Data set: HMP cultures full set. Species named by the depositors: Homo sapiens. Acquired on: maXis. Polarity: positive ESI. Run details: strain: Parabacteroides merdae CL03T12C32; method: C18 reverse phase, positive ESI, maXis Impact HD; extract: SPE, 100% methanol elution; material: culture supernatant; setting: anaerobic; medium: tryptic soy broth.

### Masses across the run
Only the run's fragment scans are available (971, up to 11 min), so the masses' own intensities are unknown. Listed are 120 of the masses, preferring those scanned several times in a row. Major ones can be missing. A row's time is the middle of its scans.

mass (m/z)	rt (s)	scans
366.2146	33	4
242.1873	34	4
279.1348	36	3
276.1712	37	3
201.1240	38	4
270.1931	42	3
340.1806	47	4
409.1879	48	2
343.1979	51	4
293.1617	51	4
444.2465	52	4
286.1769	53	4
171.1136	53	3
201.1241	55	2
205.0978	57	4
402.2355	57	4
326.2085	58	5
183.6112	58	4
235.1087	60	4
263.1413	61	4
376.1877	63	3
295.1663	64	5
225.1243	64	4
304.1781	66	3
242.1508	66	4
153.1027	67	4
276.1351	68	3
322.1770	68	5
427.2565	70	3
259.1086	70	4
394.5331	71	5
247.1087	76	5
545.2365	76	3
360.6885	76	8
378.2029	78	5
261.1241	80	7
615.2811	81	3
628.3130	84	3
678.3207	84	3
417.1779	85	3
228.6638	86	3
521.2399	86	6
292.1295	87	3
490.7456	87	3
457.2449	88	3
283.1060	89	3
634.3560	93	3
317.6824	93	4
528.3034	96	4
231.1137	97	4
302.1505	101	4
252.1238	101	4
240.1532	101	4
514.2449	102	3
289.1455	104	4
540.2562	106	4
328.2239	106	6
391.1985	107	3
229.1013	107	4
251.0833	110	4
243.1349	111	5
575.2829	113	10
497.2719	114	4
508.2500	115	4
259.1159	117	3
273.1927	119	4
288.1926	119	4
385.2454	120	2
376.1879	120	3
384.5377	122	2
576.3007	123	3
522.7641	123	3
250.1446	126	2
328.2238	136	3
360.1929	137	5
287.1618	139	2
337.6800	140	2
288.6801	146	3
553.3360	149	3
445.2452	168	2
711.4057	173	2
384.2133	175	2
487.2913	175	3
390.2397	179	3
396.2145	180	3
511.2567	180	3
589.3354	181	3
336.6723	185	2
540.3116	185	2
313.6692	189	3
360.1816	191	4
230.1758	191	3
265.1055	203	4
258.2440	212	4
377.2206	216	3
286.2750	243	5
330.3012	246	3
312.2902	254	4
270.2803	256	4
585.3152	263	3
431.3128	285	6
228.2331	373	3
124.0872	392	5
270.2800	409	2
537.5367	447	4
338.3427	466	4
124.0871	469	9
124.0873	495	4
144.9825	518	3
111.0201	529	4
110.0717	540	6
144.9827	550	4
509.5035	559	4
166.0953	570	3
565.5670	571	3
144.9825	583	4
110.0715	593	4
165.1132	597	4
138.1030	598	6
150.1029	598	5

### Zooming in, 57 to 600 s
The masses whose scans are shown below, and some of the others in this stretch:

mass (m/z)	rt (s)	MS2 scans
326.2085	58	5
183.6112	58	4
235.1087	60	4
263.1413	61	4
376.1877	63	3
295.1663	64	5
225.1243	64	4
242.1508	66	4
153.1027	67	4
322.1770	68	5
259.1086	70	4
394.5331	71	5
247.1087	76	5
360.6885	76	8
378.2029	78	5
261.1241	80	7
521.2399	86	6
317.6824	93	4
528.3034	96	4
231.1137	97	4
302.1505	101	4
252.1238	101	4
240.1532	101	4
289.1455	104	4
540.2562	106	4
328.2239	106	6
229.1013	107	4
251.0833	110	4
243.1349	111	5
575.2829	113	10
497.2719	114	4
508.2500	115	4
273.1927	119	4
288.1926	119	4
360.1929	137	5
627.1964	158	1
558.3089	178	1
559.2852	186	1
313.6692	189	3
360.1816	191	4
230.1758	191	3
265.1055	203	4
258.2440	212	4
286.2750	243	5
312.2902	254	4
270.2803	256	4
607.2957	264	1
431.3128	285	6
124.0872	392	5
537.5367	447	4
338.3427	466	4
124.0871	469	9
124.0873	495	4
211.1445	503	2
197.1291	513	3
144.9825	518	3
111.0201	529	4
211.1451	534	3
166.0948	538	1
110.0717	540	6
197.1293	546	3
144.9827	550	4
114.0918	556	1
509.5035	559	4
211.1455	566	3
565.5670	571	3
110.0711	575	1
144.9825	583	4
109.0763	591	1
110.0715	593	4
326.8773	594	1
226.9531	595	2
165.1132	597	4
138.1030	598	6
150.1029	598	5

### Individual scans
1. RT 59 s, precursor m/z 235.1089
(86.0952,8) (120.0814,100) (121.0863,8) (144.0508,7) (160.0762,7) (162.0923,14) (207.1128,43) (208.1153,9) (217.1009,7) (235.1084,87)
Ion C12H15N2O3+, likely [M+H]+ of C12H14N2O3; structure open.
Assigned peaks: 235.1084 C12H15N2O3+ (precursor); 207.1128 C11H15N2O2+ (CO lost); 162.0923 C10H12NO+ (C2H3NO2 lost); 160.0762 C10H10NO+ (C2H5NO2 lost)

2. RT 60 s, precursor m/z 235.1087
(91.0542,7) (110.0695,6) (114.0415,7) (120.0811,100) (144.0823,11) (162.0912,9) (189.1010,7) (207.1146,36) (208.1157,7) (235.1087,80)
[M+H]+ of C12H14N2O3; probably CYCLO(-PHE-SER), O=C1NC(Cc2ccccc2)C(=O)NC1CO or a near isomer.
Assigned peaks: 235.1087 C12H15N2O3+ (precursor); 207.1146 C11H15N2O2+ (CO lost); 189.1010 C11H13N2O+ (CH2O2 lost); 162.0912 C10H12NO+ (C2H3NO2 lost); 91.0542 C7H7+

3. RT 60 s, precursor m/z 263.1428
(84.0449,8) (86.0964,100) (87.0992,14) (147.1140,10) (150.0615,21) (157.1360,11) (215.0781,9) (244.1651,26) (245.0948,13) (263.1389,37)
Ion C11H23N2O3S+, likely [M+H]+ of C11H22N2O3S; structure open.
Possible structures for C11H22N2O3S [M+H]+ (probability): H-Ile-Met-OH, CCC(C)C(N)C(=O)NC(CCSC)C(=O)O: 8%; Leu-met, CSCCC(NC(=O)C(N)CC(C)C)C(=O)O: 3%; other: 89%
Assigned peaks: 147.1140 C6H15N2O2+; 86.0964 C5H12N+; 84.0449 C4H6NO+

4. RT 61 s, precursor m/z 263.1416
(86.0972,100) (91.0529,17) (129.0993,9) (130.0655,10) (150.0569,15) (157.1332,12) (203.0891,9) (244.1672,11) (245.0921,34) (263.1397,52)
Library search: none. No formula scored well. Fragments with one fitting formula: 86.0972 C5H12N+. Possible markers: 86.0972 (leucine or isoleucine immonium).

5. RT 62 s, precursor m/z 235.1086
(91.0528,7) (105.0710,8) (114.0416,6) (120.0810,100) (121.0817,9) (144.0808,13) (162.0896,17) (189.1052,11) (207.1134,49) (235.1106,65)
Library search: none. Candidate ion formulas, none certain: C12H15N2O3+ 0.72. Top candidate: [M+H]+ of C12H14N2O3. Under C12H15N2O3+: fragments: 207.1134 C11H15N2O2+, 144.0808 C10H10N+, 105.0710 C8H9+. Neutral losses: CO to 207.1134.

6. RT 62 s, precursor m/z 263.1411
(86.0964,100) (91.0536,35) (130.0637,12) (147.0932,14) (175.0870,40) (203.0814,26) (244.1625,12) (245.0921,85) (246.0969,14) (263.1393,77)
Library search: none. No formula scored well. Fragments with one fitting formula: 86.0964 C5H12N+. Possible markers: 86.0964 (leucine or isoleucine immonium).

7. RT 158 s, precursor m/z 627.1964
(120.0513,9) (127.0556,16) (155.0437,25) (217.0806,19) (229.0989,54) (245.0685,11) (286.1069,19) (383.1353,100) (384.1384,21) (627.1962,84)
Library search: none. Candidate ion formulas, none certain: C34H31N2O10+ 0.15. Fragments with one fitting formula: 127.0556 C10H7+.

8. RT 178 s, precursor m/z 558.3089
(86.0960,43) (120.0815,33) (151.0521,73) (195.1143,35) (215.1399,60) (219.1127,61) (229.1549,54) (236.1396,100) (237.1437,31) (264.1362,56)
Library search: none. No formula scored well. Fragments with one fitting formula: 86.0960 C5H12N+. Possible markers: 86.0960 (leucine or isoleucine immonium).

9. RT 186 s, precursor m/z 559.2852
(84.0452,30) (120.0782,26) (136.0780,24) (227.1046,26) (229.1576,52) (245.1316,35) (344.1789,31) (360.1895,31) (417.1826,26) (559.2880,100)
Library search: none. No formula scored well. Fragments with one fitting formula: 84.0452 C4H6NO+. Possible markers: 84.0452 (glutamate or glutamine fragment).

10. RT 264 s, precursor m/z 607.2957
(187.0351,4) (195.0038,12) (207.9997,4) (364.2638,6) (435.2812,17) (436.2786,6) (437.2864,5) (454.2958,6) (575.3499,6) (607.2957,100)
Tentative composition C25H49N2NaO11P+. Another ion of the same compound would help confirm this.
Assigned peaks: 607.2957 C25H49N2NaO11P+ (precursor); 436.2786 C19H44NNaO6P+; 435.2812 C22H40N2NaO5+; 187.0351 C6H7N2O5+

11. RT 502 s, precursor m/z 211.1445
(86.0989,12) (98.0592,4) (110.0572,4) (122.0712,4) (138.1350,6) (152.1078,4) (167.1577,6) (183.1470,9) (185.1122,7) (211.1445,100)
Tentative composition C11H19N2O2+.

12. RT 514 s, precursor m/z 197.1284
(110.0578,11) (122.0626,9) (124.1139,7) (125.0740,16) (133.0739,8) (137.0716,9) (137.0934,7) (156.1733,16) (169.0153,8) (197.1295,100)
Tentative composition C10H17N2O2+.

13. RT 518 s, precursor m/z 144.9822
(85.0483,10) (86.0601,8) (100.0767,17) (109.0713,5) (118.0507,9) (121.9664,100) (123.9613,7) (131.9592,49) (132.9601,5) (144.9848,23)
Likely inorganic or metal-containing ion.

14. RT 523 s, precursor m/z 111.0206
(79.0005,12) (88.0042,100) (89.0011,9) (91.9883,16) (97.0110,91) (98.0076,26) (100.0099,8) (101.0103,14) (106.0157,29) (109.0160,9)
Tentative composition C2H8O3P+. This scan alone may not settle the call. Some main peaks are unassigned, so the spectrum may be mixed.

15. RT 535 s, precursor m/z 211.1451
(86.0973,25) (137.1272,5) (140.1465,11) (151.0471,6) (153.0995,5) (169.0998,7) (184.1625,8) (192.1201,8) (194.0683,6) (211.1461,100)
The ion is C11H19N2O2+. This scan alone may not settle the call.

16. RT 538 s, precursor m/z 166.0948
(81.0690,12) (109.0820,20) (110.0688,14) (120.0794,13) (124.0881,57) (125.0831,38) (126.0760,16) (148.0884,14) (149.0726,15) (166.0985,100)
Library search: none. No formula scored well.

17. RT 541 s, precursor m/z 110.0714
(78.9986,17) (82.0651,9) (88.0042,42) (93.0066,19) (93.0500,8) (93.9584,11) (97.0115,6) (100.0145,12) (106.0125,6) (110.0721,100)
The ion is C5H8N3+. This scan alone may not settle the call.

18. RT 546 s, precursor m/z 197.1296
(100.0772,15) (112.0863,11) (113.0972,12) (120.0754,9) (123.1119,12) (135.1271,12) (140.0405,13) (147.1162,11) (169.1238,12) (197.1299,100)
Tentative composition C10H17N2O2+. This scan alone may not settle the call.

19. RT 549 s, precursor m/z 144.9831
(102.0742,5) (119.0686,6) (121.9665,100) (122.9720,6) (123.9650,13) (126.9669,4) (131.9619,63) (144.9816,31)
Likely inorganic or metal-containing ion.

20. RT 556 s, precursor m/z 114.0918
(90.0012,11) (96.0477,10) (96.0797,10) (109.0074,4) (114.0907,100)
Ion C6H12NO+, likely [M+H]+ of C6H11NO; structure open.

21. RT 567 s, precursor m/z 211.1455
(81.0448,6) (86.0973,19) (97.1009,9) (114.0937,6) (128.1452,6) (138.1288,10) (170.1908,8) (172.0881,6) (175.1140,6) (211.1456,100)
The ion is C11H19N2O2+. This scan alone may not settle the call.

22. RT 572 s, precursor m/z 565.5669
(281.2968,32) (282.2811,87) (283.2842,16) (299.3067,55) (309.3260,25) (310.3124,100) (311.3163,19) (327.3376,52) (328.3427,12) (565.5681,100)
[M+H]+ of C36H72N2O2; probably N-[2-(hexadecanoylamino)ethyl]octadecanamide, CCCCCCCCCCCCCCCCCC(=O)NCCNC(=O)CCCCCCCCCCCCCCC or a near isomer. Class: Fatty Acyls.
Assigned peaks: 565.5681 C36H73N2O2+ (precursor); 327.3376 C20H43N2O+; 310.3124 C20H40NO+; 309.3260 C20H41N2+; 299.3067 C18H39N2O+; 282.2811 C18H36NO+; 281.2968 C18H37N2+

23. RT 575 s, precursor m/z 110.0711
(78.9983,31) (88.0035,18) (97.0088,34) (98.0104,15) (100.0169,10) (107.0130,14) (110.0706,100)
Ion C5H8N3+, likely [M+H]+ of C5H7N3; structure open.

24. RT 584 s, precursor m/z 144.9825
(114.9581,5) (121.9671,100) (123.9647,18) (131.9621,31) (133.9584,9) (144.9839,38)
Likely inorganic or metal-containing ion.

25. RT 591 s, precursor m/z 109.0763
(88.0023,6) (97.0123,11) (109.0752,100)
Tentative composition C6H9N2+.

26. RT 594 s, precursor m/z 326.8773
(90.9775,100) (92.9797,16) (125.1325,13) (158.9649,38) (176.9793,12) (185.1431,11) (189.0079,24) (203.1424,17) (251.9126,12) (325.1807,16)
Probably not a sample metabolite as such: salt cluster ion, C2H4O4Cl2F3Na3K+. This scan alone may not settle the call.

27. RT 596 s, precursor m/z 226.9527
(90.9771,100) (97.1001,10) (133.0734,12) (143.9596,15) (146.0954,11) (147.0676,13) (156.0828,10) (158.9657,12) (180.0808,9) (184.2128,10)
Likely salt cluster ion. This scan alone may not settle the call.

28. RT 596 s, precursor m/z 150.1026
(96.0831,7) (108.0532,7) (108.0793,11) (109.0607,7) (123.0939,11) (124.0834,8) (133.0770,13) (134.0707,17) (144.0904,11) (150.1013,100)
Ion C8H12N3+, likely [M+H]+ of C8H11N3; structure open.

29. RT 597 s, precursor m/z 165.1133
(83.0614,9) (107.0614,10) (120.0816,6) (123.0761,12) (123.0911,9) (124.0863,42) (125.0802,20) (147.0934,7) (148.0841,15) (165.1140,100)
Tentative composition C8H13N4+.
Assigned peaks: 165.1140 C8H13N4+ (precursor); 124.0863 C6H10N3+ (C2H3N lost); 123.0911 C7H11N2+ (CH2N2 lost); 107.0614 C6H7N2+ (C2H6N2 lost); 83.0614 C4H7N2+ (C4H6N2 lost)

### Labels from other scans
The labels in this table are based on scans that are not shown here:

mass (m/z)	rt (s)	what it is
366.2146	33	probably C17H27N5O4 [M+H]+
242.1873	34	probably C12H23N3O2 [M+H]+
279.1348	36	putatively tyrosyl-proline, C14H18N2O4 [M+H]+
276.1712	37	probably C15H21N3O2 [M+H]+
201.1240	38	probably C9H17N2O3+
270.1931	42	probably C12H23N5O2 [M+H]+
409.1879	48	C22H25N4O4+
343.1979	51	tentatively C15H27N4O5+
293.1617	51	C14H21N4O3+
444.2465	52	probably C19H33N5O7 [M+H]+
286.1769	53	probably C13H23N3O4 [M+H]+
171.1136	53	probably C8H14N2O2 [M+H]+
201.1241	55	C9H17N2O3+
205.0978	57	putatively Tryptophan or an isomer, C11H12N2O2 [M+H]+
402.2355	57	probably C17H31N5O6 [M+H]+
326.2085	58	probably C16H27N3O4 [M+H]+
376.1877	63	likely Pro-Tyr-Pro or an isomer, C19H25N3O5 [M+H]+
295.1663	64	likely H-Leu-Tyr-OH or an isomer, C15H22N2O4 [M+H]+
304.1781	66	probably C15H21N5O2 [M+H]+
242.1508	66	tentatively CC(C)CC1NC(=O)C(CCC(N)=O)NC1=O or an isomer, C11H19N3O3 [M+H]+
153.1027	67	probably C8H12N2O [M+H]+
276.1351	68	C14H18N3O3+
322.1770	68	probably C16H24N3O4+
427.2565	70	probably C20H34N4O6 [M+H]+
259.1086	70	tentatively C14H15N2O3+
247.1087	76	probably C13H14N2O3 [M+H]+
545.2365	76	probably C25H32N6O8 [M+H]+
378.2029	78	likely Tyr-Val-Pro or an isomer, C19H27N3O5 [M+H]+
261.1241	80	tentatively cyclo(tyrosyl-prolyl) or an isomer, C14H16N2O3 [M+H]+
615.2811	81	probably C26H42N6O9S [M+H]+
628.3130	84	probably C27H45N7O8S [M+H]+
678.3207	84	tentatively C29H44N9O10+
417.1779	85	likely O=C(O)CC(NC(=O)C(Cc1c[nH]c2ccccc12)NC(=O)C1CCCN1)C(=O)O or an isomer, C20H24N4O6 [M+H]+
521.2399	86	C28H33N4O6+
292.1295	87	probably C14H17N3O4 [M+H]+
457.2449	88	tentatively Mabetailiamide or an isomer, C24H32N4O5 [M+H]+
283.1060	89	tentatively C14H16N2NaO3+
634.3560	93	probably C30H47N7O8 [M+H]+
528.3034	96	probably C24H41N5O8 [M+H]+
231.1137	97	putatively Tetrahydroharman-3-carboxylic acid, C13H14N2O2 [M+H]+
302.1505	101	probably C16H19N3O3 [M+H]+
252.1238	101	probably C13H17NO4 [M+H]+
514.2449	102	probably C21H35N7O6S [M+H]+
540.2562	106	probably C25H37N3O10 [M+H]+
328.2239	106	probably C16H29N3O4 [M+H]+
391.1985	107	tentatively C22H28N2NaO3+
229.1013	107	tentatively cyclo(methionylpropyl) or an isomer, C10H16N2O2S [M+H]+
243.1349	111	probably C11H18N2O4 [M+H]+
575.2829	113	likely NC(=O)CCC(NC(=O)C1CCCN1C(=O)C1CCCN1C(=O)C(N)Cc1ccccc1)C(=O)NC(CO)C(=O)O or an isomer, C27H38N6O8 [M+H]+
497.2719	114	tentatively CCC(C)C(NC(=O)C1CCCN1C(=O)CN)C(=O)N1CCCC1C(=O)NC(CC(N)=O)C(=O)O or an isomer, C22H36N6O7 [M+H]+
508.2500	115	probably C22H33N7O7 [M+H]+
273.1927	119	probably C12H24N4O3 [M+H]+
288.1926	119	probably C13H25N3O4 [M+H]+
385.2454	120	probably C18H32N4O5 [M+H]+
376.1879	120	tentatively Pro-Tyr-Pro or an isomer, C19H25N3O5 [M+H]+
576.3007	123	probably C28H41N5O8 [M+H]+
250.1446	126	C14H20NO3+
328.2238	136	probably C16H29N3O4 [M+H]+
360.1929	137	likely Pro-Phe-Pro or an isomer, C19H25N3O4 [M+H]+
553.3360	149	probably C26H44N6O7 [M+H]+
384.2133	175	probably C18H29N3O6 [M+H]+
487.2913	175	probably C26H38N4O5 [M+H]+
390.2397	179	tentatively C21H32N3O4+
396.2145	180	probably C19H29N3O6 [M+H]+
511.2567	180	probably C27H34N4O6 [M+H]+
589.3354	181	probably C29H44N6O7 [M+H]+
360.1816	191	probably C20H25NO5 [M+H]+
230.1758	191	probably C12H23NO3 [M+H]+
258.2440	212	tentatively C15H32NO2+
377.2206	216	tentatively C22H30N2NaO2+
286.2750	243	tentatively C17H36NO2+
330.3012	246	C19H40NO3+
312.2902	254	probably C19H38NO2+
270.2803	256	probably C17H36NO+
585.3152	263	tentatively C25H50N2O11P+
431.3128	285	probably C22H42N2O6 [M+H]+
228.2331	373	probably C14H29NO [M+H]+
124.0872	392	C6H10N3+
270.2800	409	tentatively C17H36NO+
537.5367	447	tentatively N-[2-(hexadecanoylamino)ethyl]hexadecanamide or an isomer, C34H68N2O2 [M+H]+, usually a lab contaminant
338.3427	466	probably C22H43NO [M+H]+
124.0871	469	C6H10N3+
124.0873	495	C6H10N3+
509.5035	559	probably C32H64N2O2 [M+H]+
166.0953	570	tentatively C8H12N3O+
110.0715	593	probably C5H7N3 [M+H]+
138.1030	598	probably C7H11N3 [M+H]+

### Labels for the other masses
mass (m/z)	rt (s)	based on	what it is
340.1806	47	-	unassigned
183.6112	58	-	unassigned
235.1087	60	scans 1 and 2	likely CYCLO(-PHE-SER) or an isomer, C12H14N2O3 [M+H]+
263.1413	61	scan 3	probably C11H22N2O3S [M+H]+
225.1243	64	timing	probably [M+H-NH3]+ of the molecule that gives 242.1508 (tentatively CC(C)CC1NC(=O)C(CCC(N)=O)NC1=O or an isomer)
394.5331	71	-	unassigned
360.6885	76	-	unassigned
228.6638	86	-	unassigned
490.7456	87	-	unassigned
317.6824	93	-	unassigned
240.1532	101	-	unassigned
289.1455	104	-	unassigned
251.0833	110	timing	probably [M+Na]+ of the molecule that gives 229.1013 (tentatively cyclo(methionylpropyl) or an isomer)
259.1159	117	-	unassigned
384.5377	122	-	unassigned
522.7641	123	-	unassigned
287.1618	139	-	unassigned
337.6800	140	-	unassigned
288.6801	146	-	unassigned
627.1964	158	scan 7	unassigned
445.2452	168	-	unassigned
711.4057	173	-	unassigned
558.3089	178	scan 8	unassigned
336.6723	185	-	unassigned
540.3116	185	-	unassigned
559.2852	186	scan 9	unassigned
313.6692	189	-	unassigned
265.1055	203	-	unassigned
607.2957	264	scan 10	tentatively C25H49N2NaO11P+
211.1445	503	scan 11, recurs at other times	tentatively C11H19N2O2+ (perhaps background, or a peak's tail)
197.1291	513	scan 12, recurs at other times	tentatively C10H17N2O2+ (perhaps background, or a peak's tail)
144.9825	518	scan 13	probably an inorganic or metal-containing ion
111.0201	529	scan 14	tentatively C2H8O3P+ (the spectrum may be mixed)
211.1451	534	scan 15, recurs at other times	probably C11H19N2O2+ (perhaps background, or a peak's tail)
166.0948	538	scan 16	unassigned
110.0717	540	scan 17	probably C5H8N3+
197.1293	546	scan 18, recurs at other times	tentatively C10H17N2O2+ (perhaps background, or a peak's tail)
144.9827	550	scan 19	probably an inorganic or metal-containing ion
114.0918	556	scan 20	probably C6H11NO [M+H]+
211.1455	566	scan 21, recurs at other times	probably C11H19N2O2+ (perhaps background, or a peak's tail)
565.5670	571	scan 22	likely N-[2-(hexadecanoylamino)ethyl]octadecanamide or an isomer, C36H72N2O2 [M+H]+, usually a lab contaminant
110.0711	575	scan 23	probably C5H7N3 [M+H]+
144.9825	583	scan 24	probably an inorganic or metal-containing ion
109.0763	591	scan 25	tentatively C6H9N2+
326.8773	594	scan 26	probably a salt cluster ion
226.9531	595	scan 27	probably a salt cluster ion
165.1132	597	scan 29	tentatively C8H13N4+
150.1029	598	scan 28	probably C8H11N3 [M+H]+

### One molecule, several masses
- At 66 s, 2 masses probably come from one molecule, tentatively CC(C)CC1NC(=O)C(CCC(N)=O)NC1=O or an isomer (C11H19N3O3): 242.1508 [M+H]+ and 225.1243 [M+H-NH3]+.
- At 107 s, 2 masses probably come from one molecule, tentatively cyclo(methionylpropyl) or an isomer (C10H16N2O2S): 229.1013 [M+H]+ and 251.0833 [M+Na]+.